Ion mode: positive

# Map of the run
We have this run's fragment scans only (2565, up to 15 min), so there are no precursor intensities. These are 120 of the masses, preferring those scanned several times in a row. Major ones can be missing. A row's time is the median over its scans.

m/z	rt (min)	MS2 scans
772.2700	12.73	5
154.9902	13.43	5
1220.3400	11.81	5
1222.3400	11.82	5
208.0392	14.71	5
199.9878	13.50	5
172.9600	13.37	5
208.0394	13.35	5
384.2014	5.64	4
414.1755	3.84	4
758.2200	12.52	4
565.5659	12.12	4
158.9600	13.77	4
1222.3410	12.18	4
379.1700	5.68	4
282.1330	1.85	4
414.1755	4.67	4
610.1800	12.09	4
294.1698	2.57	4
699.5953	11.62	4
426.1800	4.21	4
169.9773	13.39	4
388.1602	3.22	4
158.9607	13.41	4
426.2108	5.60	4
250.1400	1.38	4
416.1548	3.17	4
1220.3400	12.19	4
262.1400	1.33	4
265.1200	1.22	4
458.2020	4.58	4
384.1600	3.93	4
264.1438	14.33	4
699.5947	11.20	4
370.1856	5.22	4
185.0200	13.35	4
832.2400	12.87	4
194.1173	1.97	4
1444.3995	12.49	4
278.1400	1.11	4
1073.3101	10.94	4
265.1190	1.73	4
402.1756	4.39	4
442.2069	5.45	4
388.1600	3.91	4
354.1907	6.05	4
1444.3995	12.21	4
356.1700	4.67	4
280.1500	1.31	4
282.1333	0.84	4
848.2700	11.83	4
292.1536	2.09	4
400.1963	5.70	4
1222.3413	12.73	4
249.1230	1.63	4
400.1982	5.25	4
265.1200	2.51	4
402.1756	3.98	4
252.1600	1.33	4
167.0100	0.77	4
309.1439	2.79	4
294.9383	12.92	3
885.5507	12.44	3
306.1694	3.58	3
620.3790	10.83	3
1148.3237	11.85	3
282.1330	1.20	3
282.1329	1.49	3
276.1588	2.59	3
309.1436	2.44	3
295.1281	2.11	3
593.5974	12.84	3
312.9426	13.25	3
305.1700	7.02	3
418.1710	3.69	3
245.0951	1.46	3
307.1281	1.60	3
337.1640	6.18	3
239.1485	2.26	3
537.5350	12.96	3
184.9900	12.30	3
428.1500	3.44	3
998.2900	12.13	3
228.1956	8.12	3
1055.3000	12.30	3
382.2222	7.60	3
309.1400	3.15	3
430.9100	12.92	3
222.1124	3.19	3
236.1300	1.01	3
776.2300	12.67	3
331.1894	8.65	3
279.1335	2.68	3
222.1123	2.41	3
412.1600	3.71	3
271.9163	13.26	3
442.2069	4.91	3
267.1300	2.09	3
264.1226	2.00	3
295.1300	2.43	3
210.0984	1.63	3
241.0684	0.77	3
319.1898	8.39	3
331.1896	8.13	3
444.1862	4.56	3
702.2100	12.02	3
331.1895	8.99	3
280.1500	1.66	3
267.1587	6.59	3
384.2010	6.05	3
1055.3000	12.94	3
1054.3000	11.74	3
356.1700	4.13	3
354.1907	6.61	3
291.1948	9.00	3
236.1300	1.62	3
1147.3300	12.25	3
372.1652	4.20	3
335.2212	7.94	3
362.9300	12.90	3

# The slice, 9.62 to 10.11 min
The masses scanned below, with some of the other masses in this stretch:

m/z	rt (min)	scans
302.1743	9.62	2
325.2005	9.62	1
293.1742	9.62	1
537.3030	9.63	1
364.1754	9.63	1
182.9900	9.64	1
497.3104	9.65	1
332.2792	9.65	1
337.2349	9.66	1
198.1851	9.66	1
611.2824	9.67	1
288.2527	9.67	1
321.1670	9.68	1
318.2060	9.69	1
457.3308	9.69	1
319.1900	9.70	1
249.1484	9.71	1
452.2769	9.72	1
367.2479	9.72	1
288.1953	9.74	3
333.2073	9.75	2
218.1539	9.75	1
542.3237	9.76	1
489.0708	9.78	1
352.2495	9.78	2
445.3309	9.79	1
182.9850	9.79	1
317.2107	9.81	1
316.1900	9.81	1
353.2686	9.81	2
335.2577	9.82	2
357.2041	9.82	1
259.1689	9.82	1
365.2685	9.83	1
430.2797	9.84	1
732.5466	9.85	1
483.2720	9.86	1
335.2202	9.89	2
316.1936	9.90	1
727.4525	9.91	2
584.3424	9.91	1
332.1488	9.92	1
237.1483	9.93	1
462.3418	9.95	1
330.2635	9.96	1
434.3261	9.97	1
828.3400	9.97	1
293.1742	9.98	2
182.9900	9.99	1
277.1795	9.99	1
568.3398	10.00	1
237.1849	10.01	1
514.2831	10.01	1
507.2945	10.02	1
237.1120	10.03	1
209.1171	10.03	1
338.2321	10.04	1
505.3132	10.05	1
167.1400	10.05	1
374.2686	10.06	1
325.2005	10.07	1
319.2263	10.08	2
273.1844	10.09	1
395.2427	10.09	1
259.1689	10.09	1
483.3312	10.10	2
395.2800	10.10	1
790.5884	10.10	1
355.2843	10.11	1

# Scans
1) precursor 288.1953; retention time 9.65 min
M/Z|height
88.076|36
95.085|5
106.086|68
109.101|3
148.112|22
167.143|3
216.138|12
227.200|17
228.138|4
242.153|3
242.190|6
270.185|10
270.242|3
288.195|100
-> Composition C18H26NO2+; not identified further. Confidence 0.98.
Peak formulas, by exact mass:
288.195: C18H26NO2+ (precursor)
270.185: C18H24NO+ (loss of H2O)
242.190: C17H24N+ (loss of CH2O2)
242.153: C16H20NO+ (loss of C2H6O)
228.138: C15H18NO+ (loss of C3H8O)
216.138: C14H18NO+ (loss of C4H8O)
167.143: C11H19O+
148.112: C10H14N+
109.101: C8H13+
106.086: C4H12NO2+
95.085: C7H11+
88.076: C4H10NO+

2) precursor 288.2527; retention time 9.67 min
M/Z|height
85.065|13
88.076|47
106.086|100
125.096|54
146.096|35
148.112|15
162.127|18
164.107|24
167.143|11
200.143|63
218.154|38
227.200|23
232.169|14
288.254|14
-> [M+H]+ of C16H33NO3; a weak lead is Lauryl diethanolamide, CCCCCCCCCCCC(=O)N(CCO)CCO or something close to it. Confidence 0.64. Likely class: Fatty Acyls.
Peak formulas, by exact mass:
288.254: C16H34NO3+ (precursor)
227.200: C14H27O2+ (loss of C2H7NO)
148.112: C10H14N+
125.096: C8H13O+
106.086: C4H12NO2+
88.076: C4H10NO+
85.065: C5H9O+

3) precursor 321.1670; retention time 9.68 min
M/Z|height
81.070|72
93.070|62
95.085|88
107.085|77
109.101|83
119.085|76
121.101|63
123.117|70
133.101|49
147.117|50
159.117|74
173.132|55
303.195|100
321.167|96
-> Best ion formula, uncertain: C16H26NaO5+. This ion alone may not settle the call. Confidence 0.81.
Peak formulas, by exact mass:
321.167: C16H26NaO5+ (precursor)
173.132: C13H17+
159.117: C12H15+
147.117: C11H15+
133.101: C10H13+
123.117: C9H15+
121.101: C9H13+
119.085: C9H11+
109.101: C8H13+
107.085: C8H11+
95.085: C7H11+
93.070: C7H9+
81.070: C6H9+

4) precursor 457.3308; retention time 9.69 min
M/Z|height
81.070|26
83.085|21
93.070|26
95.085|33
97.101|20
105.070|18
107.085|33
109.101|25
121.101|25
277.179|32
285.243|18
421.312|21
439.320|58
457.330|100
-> Composition C29H45O4+; not identified further. Confidence 1.00.
Peak formulas, by exact mass:
457.330: C29H45O4+ (precursor)
439.320: C29H43O3+ (loss of H2O)
285.243: C17H33O3+
277.179: C17H25O3+
121.101: C9H13+
109.101: C8H13+
107.085: C8H11+
105.070: C8H9+
97.101: C7H13+
95.085: C7H11+
93.070: C7H9+
83.085: C6H11+
81.070: C6H9+

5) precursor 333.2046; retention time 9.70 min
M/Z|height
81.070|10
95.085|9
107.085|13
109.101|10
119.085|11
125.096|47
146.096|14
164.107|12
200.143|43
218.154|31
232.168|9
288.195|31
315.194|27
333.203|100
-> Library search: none. No confident formula. Precursor loses H2O to 315.194. Small ions: 146.096 C10H12N+, 125.096 C8H13O+, 119.085 C9H11+, 109.101 C8H13+, 107.085 C8H11+, 95.085 C7H11+, 81.070 C6H9+.

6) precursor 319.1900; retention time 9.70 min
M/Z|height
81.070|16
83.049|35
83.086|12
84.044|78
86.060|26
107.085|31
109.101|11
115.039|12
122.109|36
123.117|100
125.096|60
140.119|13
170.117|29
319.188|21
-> Composition C19H27O4+; not identified further. Confidence 0.99.
Peak formulas, by exact mass:
319.188: C19H27O4+ (precursor)
125.096: C8H13O+
123.117: C9H15+
115.039: C5H7O3+
109.101: C8H13+
107.085: C8H11+
83.086: C6H11+
83.049: C5H7O+
81.070: C6H9+

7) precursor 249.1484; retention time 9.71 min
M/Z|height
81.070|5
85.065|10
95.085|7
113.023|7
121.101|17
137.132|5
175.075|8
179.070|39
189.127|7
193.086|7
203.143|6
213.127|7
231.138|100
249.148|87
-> Ion C15H21O3+, likely [M+H]+ of C15H20O3; structure open. Confidence 0.77.
Peak formulas, by exact mass:
249.148: C15H21O3+ (precursor)
231.138: C15H19O2+ (loss of H2O)
213.127: C15H17O+ (loss of 2 H2O)
203.143: C14H19O+ (loss of CH2O2)
193.086: C11H13O3+ (loss of C4H8)
189.127: C13H17O+ (loss of C2H4O2)
179.070: C10H11O3+ (loss of C5H10)
175.075: C11H11O2+ (loss of C4H10O)
137.132: C10H17+
121.101: C9H13+
113.023: C5H5O3+
95.085: C7H11+
85.065: C5H9O+
81.070: C6H9+

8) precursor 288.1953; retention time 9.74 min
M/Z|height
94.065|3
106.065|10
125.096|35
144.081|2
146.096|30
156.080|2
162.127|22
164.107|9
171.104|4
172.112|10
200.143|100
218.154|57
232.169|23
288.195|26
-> Composition C18H26NO2+; not identified further. Confidence 0.99.
Peak formulas, by exact mass:
288.195: C18H26NO2+ (precursor)
232.169: C15H22NO+ (loss of C3H4O)
218.154: C14H20NO+ (loss of C4H6O)
200.143: C14H18N+ (loss of C4H8O2)
172.112: C12H14N+
164.107: C10H14NO+
162.127: C11H16N+
146.096: C10H12N+
125.096: C8H13O+
106.065: C7H8N+

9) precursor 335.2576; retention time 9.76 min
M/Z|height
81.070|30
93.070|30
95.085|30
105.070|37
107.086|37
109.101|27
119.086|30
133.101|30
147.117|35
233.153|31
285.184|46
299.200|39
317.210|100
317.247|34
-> Composition C21H35O3+; not identified further. Confidence 1.00.
Peak formulas, by exact mass:
317.247: C21H33O2+ (loss of H2O)
233.153: C15H21O2+
147.117: C11H15+
133.101: C10H13+
119.086: C9H11+
109.101: C8H13+
107.086: C8H11+
105.070: C8H9+
95.085: C7H11+
93.070: C7H9+
81.070: C6H9+

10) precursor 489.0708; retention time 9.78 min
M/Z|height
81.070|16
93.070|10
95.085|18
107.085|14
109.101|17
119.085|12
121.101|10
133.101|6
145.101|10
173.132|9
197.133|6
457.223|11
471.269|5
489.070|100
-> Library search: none. Ranked ion formulas (unconfirmed): C15H21O18+, score 0.38. Small ions: 173.132 C13H17+, 145.101 C11H13+, 133.101 C10H13+, 121.101 C9H13+, 119.085 C9H11+, 109.101 C8H13+, 107.085 C8H11+, 95.085 C7H11+, 93.070 C7H9+, 81.070 C6H9+.

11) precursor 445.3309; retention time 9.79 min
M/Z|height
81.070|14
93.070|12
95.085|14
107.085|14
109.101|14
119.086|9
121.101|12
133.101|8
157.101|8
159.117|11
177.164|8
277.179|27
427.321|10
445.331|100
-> Composition C28H45O4+; not identified further. Confidence 1.00.
Peak formulas, by exact mass:
445.331: C28H45O4+ (precursor)
427.321: C28H43O3+ (loss of H2O)
277.179: C17H25O3+
177.164: C13H21+
159.117: C12H15+
157.101: C12H13+
133.101: C10H13+
121.101: C9H13+
119.086: C9H11+
109.101: C8H13+
107.085: C8H11+
95.085: C7H11+
93.070: C7H9+
81.070: C6H9+

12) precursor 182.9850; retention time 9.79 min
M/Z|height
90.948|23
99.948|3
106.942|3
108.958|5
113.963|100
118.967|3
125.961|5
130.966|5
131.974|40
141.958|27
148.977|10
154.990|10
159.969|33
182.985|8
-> Likely inorganic or metal-containing ion. Confidence 0.80.

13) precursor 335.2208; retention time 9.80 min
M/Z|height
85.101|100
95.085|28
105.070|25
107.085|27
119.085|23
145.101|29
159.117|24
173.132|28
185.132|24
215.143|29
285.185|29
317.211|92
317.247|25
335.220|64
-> Composition C20H31O4+; not identified further. Confidence 1.00.
Peak formulas, by exact mass:
335.220: C20H31O4+ (precursor)
317.211: C20H29O3+ (loss of H2O)
285.185: C19H25O2+
215.143: C15H19O+
185.132: C14H17+
173.132: C13H17+
159.117: C12H15+
145.101: C11H13+
119.085: C9H11+
107.085: C8H11+
105.070: C8H9+
95.085: C7H11+
85.101: C6H13+

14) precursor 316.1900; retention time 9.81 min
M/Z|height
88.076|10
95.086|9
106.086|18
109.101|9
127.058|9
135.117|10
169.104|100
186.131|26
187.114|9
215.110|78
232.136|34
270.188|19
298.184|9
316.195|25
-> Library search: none. No confident formula. Small ions: 135.117 C10H15+, 109.101 C8H13+, 106.086 C4H12NO2+, 95.086 C7H11+, 88.076 C4H10NO+.

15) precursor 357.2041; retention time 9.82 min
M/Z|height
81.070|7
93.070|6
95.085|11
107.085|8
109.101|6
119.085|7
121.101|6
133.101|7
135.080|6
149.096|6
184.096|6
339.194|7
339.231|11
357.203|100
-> Best ion formula, uncertain: C20H30NaO4+. Confidence 0.80.
Peak formulas, by exact mass:
357.203: C20H30NaO4+ (precursor)
149.096: C10H13O+
135.080: C9H11O+
133.101: C10H13+
121.101: C9H13+
119.085: C9H11+
109.101: C8H13+
107.085: C8H11+
95.085: C7H11+
93.070: C7H9+
81.070: C6H9+

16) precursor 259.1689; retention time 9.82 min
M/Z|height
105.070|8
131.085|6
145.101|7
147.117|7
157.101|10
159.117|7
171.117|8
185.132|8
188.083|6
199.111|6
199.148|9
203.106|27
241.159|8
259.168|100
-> Composition C17H23O2+; not identified further. Confidence 1.00.
Peak formulas, by exact mass:
259.168: C17H23O2+ (precursor)
241.159: C17H21O+ (loss of H2O)
203.106: C13H15O2+ (loss of C4H8)
199.148: C15H19+ (loss of C2H4O2)
199.111: C14H15O+ (loss of C3H8O)
188.083: C12H12O2+•
185.132: C14H17+ (loss of C3H6O2)
171.117: C13H15+ (loss of C4H8O2)
159.117: C12H15+
157.101: C12H13+
147.117: C11H15+
145.101: C11H13+
131.085: C10H11+
105.070: C8H9+

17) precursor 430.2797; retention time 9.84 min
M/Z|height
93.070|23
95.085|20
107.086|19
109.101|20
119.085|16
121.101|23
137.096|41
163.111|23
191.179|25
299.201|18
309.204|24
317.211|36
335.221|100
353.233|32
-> Ion C22H40NO7+, likely [M+NH4]+ of C22H36O7; structure open. Confidence 0.94.
Peak formulas, by exact mass:
353.233: C20H33O5+ (loss of C2H7NO2)
335.221: C20H31O4+
317.211: C20H29O3+
299.201: C20H27O2+
191.179: C14H23+
163.111: C11H15O+
137.096: C9H13O+
121.101: C9H13+
119.085: C9H11+
109.101: C8H13+
107.086: C8H11+
95.085: C7H11+
93.070: C7H9+

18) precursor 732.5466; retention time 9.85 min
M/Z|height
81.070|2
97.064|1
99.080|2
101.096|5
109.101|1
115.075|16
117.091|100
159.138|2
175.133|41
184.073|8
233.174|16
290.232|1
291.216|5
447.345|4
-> Likely PPG (12), CC(O)COC(C)COC(C)COC(C)COC(C)COC(C)COC(C)COC(C)COC(C)COC(C)COC(C)COC(C)CO (C36H74O13, [M+NH4]+). Confidence 0.89. Likely class: Organooxygen compounds.
Peak formulas, by exact mass:
291.216: C15H31O5+
233.174: C12H25O4+
175.133: C9H19O3+
117.091: C6H13O2+
115.075: C6H11O2+
101.096: C6H13O+
Structure candidates for C36H74O13 [M+NH4]+, most likely first:
PPG (12), CC(O)COC(C)COC(C)COC(C)COC(C)COC(C)COC(C)COC(C)COC(C)COC(C)COC(C)COC(C)CO, p=0.89
other, p=0.11

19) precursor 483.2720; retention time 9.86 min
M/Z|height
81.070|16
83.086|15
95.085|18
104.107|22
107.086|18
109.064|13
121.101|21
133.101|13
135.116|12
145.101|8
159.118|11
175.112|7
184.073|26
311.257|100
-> Ion C22H44O9P+, likely [M+H]+ of C22H43O9P; structure open. Confidence 0.88. Likely class: Glycerophospholipids. This scan alone may not settle the call.
Peak formulas, by exact mass:
311.257: C19H35O3+
175.112: C12H15O+
145.101: C11H13+
135.116: C10H15+
133.101: C10H13+
121.101: C9H13+
109.064: C7H9O+
107.086: C8H11+
95.085: C7H11+
83.086: C6H11+
81.070: C6H9+

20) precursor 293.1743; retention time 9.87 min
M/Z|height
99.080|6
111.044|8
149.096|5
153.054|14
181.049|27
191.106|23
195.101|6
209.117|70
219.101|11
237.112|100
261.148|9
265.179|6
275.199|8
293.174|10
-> Composition C17H25O4+; not identified further. Confidence 0.99.
Peak formulas, by exact mass:
293.174: C17H25O4+ (precursor)
265.179: C16H25O3+ (loss of CO)
261.148: C16H21O3+ (loss of CH4O)
237.112: C13H17O4+ (loss of C4H8)
219.101: C13H15O3+ (loss of C4H10O)
209.117: C12H17O3+ (loss of C5H8O)
195.101: C11H15O3+ (loss of C6H10O)
191.106: C12H15O2+
181.049: C9H9O4+
153.054: C8H9O3+
149.096: C10H13O+
111.044: C6H7O2+
99.080: C6H11O+

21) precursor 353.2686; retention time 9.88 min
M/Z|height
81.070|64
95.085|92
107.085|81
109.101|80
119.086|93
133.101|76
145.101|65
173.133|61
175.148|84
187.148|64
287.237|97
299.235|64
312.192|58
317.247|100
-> Ion C21H37O4+, likely [M+H]+ of C21H36O4; structure open. Confidence 0.95.
Peak formulas, by exact mass:
317.247: C21H33O2+ (loss of 2 H2O)
287.237: C20H31O+
187.148: C14H19+
175.148: C13H19+
173.133: C13H17+
145.101: C11H13+
133.101: C10H13+
119.086: C9H11+
109.101: C8H13+
107.085: C8H11+
95.085: C7H11+
81.070: C6H9+

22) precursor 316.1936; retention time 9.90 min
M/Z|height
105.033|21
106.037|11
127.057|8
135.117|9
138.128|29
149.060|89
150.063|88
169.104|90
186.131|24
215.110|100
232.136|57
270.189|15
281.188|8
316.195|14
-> Ion C16H30NO3S+, likely [M+H]+ of C16H29NO3S; structure open. Confidence 0.89.
Peak formulas, by exact mass:
316.195: C16H30NO3S+ (precursor)
232.136: C11H22NO2S+ (loss of C5H8O)
215.110: C11H19O2S+
186.131: C10H20NS+
169.104: C10H17S+
149.060: C9H9O2+
138.128: C9H16N+
135.117: C10H15+
127.057: C7H11S+
105.033: C7H5O+

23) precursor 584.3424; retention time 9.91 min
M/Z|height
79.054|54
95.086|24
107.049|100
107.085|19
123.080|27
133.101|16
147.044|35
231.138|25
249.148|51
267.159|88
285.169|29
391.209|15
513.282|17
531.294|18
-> Ion C30H50NO10+, likely [M+NH4]+ of C30H46O10; structure open. Confidence 0.96.
Peak formulas, by exact mass:
531.294: C30H43O8+ (loss of 2 H2O + NH3)
285.169: C15H25O5+
267.159: C15H23O4+
249.148: C15H21O3+
231.138: C15H19O2+
147.044: C9H7O2+
133.101: C10H13+
123.080: C8H11O+
107.085: C8H11+
107.049: C7H7O+
95.086: C7H11+
79.054: C6H7+

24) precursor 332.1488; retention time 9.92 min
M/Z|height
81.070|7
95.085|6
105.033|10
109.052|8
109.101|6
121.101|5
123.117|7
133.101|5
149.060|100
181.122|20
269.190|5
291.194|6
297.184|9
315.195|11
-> Composition C18H22NO5+; not identified further. Confidence 0.92.
Peak formulas, by exact mass:
181.122: C11H17O2+
149.060: C9H9O2+
133.101: C10H13+
123.117: C9H15+
121.101: C9H13+
109.101: C8H13+
105.033: C7H5O+
95.085: C7H11+
81.070: C6H9+

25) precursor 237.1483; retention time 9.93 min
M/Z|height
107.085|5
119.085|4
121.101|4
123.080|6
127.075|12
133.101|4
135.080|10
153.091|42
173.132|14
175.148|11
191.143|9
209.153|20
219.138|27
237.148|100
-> Ion C14H21O3+, likely [M+H]+ of C14H20O3; structure open. Confidence 0.71.
Peak formulas, by exact mass:
237.148: C14H21O3+ (precursor)
219.138: C14H19O2+ (loss of H2O)
209.153: C13H21O2+ (loss of CO)
191.143: C13H19O+ (loss of CH2O2)
175.148: C13H19+ (loss of CH2O3)
173.132: C13H17+ (loss of CH2O2 + H2O)
153.091: C9H13O2+ (loss of C5H8O)
135.080: C9H11O+
133.101: C10H13+
127.075: C7H11O2+
123.080: C8H11O+
121.101: C9H13+
119.085: C9H11+
107.085: C8H11+

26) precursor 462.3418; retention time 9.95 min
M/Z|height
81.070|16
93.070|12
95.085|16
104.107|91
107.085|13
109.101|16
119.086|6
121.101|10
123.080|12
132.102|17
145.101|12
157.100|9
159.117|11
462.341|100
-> [M+H]+ of C24H47NO7; a weak lead is LDGCC 14:0, CCCCCCCCCCCCCC(=O)OCC(O)COC(OCC[N+](C)(C)C)C(=O)[O-] or something close to it. This scan alone may not settle the call. Confidence 0.61.
Peak formulas, by exact mass:
462.341: C24H48NO7+ (precursor)
159.117: C12H15+
157.100: C12H13+
145.101: C11H13+
132.102: C6H14NO2+
123.080: C8H11O+
121.101: C9H13+
119.086: C9H11+
109.101: C8H13+
107.085: C8H11+
104.107: C5H14NO+
95.085: C7H11+
93.070: C7H9+
81.070: C6H9+
Structure candidates for C24H47NO7 [M+H]+, most likely first:
LDGCC 14:0, CCCCCCCCCCCCCC(=O)OCC(O)COC(OCC[N+](C)(C)C)C(=O)[O-], p=0.32
other, p=0.68

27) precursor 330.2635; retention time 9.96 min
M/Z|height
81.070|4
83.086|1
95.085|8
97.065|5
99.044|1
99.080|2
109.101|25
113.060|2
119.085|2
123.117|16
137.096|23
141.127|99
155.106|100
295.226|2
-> Ion C18H36NO4+, likely [M+NH4]+ of C18H32O4; structure open. Confidence 0.99. Likely class: Fatty Acyls.
Peak formulas, by exact mass:
155.106: C9H15O2+
141.127: C9H17O+
137.096: C9H13O+
123.117: C9H15+
109.101: C8H13+
97.065: C6H9O+
95.085: C7H11+
81.070: C6H9+

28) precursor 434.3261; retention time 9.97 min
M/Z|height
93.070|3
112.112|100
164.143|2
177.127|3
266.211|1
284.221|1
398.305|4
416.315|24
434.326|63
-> Composition C26H44NO4+; not identified further. Confidence 1.00.
Peak formulas, by exact mass:
434.326: C26H44NO4+ (precursor)
416.315: C26H42NO3+ (loss of H2O)
112.112: C7H14N+

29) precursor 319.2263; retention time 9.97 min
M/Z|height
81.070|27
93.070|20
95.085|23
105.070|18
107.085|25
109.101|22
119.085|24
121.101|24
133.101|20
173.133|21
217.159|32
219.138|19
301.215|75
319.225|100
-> Composition C20H31O3+; not identified further. Confidence 1.00.
Peak formulas, by exact mass:
319.225: C20H31O3+ (precursor)
301.215: C20H29O2+ (loss of H2O)
219.138: C14H19O2+
217.159: C15H21O+
173.133: C13H17+
133.101: C10H13+
121.101: C9H13+
119.085: C9H11+
109.101: C8H13+
107.085: C8H11+
105.070: C8H9+
95.085: C7H11+
93.070: C7H9+
81.070: C6H9+

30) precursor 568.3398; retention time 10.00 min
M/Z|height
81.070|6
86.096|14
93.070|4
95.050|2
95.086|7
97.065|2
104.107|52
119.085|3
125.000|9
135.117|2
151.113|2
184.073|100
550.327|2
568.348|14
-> Lipid: LPC 22:6 (C30H50NO7P, [M+H]+). Double-bond position and branching are not determined.
Peak formulas, by exact mass:
184.073: C5H15NO4P+
125.000: C2H6O4P+
104.107: C5H14NO+
95.086: C7H11+
86.096: C5H12N+
81.070: C6H9+

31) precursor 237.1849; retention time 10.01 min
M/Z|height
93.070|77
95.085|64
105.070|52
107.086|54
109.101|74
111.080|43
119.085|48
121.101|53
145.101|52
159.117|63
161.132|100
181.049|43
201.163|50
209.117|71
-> Composition C15H25O2+; not identified further. Confidence 1.00.
Peak formulas, by exact mass:
201.163: C15H21+ (loss of 2 H2O)
161.132: C12H17+ (loss of C3H8O2)
159.117: C12H15+
121.101: C9H13+
119.085: C9H11+
111.080: C7H11O+
109.101: C8H13+
107.086: C8H11+
105.070: C8H9+
95.085: C7H11+
93.070: C7H9+

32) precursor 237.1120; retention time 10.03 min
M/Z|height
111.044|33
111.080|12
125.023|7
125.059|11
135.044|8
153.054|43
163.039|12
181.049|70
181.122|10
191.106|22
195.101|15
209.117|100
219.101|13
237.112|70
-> Composition C13H17O4+; not identified further. Confidence 0.99.
Peak formulas, by exact mass:
237.112: C13H17O4+ (precursor)
219.101: C13H15O3+ (loss of H2O)
209.117: C12H17O3+ (loss of CO)
195.101: C11H15O3+ (loss of C2H2O)
191.106: C12H15O2+ (loss of CH2O2)
181.122: C11H17O2+ (loss of C2O2)
181.049: C9H9O4+ (loss of C4H8)
163.039: C9H7O3+ (loss of C4H10O)
153.054: C8H9O3+ (loss of C5H8O)
135.044: C8H7O2+
125.059: C7H9O2+
125.023: C6H5O3+
111.080: C7H11O+
111.044: C6H7O2+

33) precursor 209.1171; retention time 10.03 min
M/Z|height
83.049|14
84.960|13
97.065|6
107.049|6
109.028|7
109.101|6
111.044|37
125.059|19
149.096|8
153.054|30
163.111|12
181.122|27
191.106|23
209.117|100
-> Composition C12H17O3+; not identified further. Confidence 1.00.
Peak formulas, by exact mass:
209.117: C12H17O3+ (precursor)
191.106: C12H15O2+ (loss of H2O)
181.122: C11H17O2+ (loss of CO)
163.111: C11H15O+ (loss of CH2O2)
153.054: C8H9O3+ (loss of C4H8)
149.096: C10H13O+ (loss of C2H4O2)
125.059: C7H9O2+ (loss of C5H8O)
111.044: C6H7O2+ (loss of C6H10O)
109.101: C8H13+
109.028: C6H5O2+
107.049: C7H7O+
97.065: C6H9O+
83.049: C5H7O+

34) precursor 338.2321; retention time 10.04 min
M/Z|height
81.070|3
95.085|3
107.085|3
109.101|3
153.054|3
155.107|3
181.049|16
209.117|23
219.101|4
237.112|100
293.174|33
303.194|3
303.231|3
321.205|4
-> Best ion formula, uncertain: C19H32NO4+. Confidence 0.80.
Peak formulas, by exact mass:
293.174: C17H25O4+ (loss of C2H7N)
237.112: C13H17O4+
209.117: C12H17O3+
181.049: C9H9O4+

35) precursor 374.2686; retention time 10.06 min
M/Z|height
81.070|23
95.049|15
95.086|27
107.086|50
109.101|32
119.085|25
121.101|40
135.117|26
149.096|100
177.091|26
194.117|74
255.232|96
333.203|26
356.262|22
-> Composition C23H36NO3+; not identified further. Confidence 0.99.
Peak formulas, by exact mass:
255.232: C16H31O2+
194.117: C11H16NO2+
177.091: C11H13O2+
149.096: C10H13O+
135.117: C10H15+
121.101: C9H13+
119.085: C9H11+
109.101: C8H13+
107.086: C8H11+
95.086: C7H11+
95.049: C6H7O+
81.070: C6H9+

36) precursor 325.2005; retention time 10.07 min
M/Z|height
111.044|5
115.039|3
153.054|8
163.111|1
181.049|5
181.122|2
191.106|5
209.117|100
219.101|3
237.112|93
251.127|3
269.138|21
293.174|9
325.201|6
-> Best ion formula, uncertain: C18H29O5+. Confidence 0.84.
Peak formulas, by exact mass:
325.201: C18H29O5+ (precursor)
293.174: C17H25O4+ (loss of CH4O)
269.138: C14H21O5+ (loss of C4H8)
237.112: C13H17O4+ (loss of C5H12O)
209.117: C12H17O3+
191.106: C12H15O2+
181.049: C9H9O4+
153.054: C8H9O3+
111.044: C6H7O2+

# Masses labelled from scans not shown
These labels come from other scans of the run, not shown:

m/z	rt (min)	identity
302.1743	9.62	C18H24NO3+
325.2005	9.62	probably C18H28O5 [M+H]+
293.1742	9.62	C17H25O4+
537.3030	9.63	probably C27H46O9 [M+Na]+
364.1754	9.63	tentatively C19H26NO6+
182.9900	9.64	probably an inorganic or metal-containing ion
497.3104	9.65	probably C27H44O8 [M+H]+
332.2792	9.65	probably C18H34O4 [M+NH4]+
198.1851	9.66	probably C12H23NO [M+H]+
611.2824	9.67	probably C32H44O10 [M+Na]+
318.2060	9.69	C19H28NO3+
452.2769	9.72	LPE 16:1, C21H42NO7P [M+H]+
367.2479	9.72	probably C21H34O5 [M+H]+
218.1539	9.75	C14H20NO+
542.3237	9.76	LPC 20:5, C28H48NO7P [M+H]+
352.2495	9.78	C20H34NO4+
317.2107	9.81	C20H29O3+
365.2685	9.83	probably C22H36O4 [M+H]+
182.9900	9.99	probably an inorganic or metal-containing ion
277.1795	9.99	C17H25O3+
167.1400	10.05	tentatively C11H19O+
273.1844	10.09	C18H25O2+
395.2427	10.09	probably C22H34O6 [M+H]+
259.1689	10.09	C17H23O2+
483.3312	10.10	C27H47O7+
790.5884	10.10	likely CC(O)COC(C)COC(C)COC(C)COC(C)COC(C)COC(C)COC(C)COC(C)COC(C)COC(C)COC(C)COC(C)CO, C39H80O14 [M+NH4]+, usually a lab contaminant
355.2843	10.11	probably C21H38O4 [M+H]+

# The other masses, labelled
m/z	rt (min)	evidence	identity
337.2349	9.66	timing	probably [M+Na]+ of the molecule that gives 332.2792 (C18H34O4)
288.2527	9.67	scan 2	tentatively Lauryl diethanolamide or an isomer, C16H33NO3 [M+H]+, usually a lab contaminant
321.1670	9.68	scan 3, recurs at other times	tentatively C16H26NaO5+ (perhaps background, or a peak's tail)
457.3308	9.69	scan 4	C29H45O4+
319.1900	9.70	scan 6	C19H27O4+
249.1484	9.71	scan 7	probably C15H20O3 [M+H]+
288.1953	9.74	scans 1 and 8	C18H26NO2+
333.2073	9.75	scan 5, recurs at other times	unknown (perhaps background, or a peak's tail)
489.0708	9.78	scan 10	unknown
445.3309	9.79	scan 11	C28H45O4+
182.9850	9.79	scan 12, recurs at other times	probably an inorganic or metal-containing ion (perhaps background, or a peak's tail)
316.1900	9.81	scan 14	unknown
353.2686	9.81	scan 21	probably C21H36O4 [M+H]+
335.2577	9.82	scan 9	C21H35O3+
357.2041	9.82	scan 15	tentatively C20H30NaO4+
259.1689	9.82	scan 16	C17H23O2+
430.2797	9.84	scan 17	probably C22H36O7 [M+NH4]+
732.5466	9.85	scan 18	likely PPG (12), C36H74O13 [M+NH4]+, usually a lab contaminant
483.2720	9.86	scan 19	probably C22H43O9P [M+H]+
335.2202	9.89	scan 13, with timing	C20H31O4+, though it may just be [M+Na]+ of the molecule that gives 330.2635 (C18H32O4)
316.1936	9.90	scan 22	probably C16H29NO3S [M+H]+
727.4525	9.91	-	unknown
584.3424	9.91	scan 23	probably C30H46O10 [M+NH4]+
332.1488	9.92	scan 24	C18H22NO5+
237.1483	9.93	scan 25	probably C14H20O3 [M+H]+
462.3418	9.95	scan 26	tentatively LDGCC 14:0 or an isomer, C24H47NO7 [M+H]+
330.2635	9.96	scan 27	probably C18H32O4 [M+NH4]+
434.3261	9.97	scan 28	C26H44NO4+
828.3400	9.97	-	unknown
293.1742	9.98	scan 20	C17H25O4+
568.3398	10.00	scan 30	LPC 22:6, C30H50NO7P [M+H]+
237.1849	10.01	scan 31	C15H25O2+
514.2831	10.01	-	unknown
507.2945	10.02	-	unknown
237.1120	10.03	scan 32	C13H17O4+
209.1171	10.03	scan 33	C12H17O3+
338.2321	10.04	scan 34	tentatively C19H32NO4+
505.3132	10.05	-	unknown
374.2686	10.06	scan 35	C23H36NO3+
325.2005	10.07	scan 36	tentatively C18H29O5+
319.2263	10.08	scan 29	C20H31O3+
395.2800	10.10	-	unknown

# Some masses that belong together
- At 9.65 min, 2 masses probably come from one molecule, C18H34O4: 332.2792 [M+NH4]+ and 337.2349 [M+Na]+.